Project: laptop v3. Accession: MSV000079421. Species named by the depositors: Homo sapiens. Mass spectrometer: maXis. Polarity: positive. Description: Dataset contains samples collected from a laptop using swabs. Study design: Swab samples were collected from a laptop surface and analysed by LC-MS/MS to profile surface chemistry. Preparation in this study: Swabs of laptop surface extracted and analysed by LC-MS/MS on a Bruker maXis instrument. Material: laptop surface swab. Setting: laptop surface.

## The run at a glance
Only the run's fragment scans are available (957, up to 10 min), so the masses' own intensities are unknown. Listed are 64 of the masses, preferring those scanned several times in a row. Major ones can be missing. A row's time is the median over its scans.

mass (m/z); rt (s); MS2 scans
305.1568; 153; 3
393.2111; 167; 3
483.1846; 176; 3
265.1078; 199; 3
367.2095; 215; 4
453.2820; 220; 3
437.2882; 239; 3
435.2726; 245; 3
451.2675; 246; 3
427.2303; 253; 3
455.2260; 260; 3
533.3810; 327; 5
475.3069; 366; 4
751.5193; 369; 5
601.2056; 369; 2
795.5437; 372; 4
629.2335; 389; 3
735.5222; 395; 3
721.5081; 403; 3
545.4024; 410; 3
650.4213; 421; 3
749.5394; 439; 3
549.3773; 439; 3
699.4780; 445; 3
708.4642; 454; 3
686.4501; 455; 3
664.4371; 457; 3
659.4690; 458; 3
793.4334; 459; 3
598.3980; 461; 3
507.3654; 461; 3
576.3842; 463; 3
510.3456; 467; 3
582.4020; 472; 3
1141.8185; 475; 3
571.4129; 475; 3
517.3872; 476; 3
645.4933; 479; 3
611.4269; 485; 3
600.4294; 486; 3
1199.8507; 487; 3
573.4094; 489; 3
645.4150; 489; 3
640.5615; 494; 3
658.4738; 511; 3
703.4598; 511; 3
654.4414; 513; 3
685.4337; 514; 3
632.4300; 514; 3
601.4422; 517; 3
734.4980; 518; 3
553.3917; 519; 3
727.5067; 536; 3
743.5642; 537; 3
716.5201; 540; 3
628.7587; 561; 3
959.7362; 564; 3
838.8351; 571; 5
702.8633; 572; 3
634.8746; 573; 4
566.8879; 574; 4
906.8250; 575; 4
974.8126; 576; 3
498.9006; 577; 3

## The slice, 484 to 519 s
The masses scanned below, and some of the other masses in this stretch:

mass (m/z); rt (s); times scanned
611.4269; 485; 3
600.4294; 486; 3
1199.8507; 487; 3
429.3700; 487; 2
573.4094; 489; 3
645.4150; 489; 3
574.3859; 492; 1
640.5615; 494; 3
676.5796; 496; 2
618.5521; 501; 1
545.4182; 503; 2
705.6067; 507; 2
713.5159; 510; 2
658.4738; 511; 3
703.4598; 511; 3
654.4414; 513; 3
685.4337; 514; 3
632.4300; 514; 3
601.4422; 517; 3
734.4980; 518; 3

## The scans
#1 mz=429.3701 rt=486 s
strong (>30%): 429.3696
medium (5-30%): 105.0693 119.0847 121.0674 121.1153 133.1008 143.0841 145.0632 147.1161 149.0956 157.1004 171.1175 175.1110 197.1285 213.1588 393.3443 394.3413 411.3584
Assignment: Ion formula probably C29H49O2+. This scan alone may not settle the call.

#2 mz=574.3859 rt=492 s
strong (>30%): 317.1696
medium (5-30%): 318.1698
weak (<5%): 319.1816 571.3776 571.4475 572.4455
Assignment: Ion formula probably C32H52N3O6+.
Assigned peaks: 317.1696 C14H25N2O6+; 318.1698 C18H24NO4+

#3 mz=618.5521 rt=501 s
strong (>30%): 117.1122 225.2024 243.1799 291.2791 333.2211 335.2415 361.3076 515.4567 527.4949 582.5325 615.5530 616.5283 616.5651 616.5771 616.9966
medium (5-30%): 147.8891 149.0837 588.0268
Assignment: Neutral losses: 2 H2O to 582.5325.

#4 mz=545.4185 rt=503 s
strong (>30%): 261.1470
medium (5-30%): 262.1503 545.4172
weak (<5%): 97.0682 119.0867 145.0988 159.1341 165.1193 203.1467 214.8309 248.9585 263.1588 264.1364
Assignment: Likely formula C32H58O5 ([M+Na]+, ion C32H58NaO5+). This scan alone may not settle the call.

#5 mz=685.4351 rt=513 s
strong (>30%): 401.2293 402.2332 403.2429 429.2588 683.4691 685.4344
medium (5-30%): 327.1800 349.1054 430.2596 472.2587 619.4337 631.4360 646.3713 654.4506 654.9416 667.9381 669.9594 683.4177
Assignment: Ion formula probably C42H63NaO4P+. This ion alone may not settle the call.

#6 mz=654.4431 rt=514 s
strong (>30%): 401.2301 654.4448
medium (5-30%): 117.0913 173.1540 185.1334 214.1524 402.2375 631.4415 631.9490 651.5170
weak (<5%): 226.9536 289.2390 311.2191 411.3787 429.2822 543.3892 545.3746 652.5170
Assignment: Fragments with one fitting formula: 173.1540 C10H21O2+, 117.0913 C6H13O2+.

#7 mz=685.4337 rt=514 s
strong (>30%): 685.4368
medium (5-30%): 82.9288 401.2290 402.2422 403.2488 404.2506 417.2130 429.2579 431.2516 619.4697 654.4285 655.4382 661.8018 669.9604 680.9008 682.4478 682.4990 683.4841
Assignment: Ion formula probably C42H63NaO4P+. This ion alone may not settle the call.

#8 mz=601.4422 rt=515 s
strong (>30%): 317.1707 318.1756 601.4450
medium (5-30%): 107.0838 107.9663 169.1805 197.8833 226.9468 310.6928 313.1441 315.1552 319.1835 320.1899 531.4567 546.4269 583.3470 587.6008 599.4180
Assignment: Ion formula probably C37H61O6+. This scan alone may not settle the call. Much of the strong signal is not assigned to this ion.

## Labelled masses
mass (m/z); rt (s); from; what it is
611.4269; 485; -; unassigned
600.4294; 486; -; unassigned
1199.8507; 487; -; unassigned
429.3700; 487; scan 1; tentatively C29H49O2+
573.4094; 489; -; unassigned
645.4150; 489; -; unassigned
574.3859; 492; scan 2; tentatively C32H52N3O6+
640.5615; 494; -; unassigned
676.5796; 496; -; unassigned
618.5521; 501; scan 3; unassigned
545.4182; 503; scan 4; probably C32H58O5 [M+Na]+
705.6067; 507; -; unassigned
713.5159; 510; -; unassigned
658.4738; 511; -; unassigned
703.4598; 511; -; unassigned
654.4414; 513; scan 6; unassigned
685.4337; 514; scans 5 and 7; tentatively C42H63NaO4P+
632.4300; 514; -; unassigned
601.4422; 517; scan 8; tentatively C37H61O6+ (the spectrum may be mixed)
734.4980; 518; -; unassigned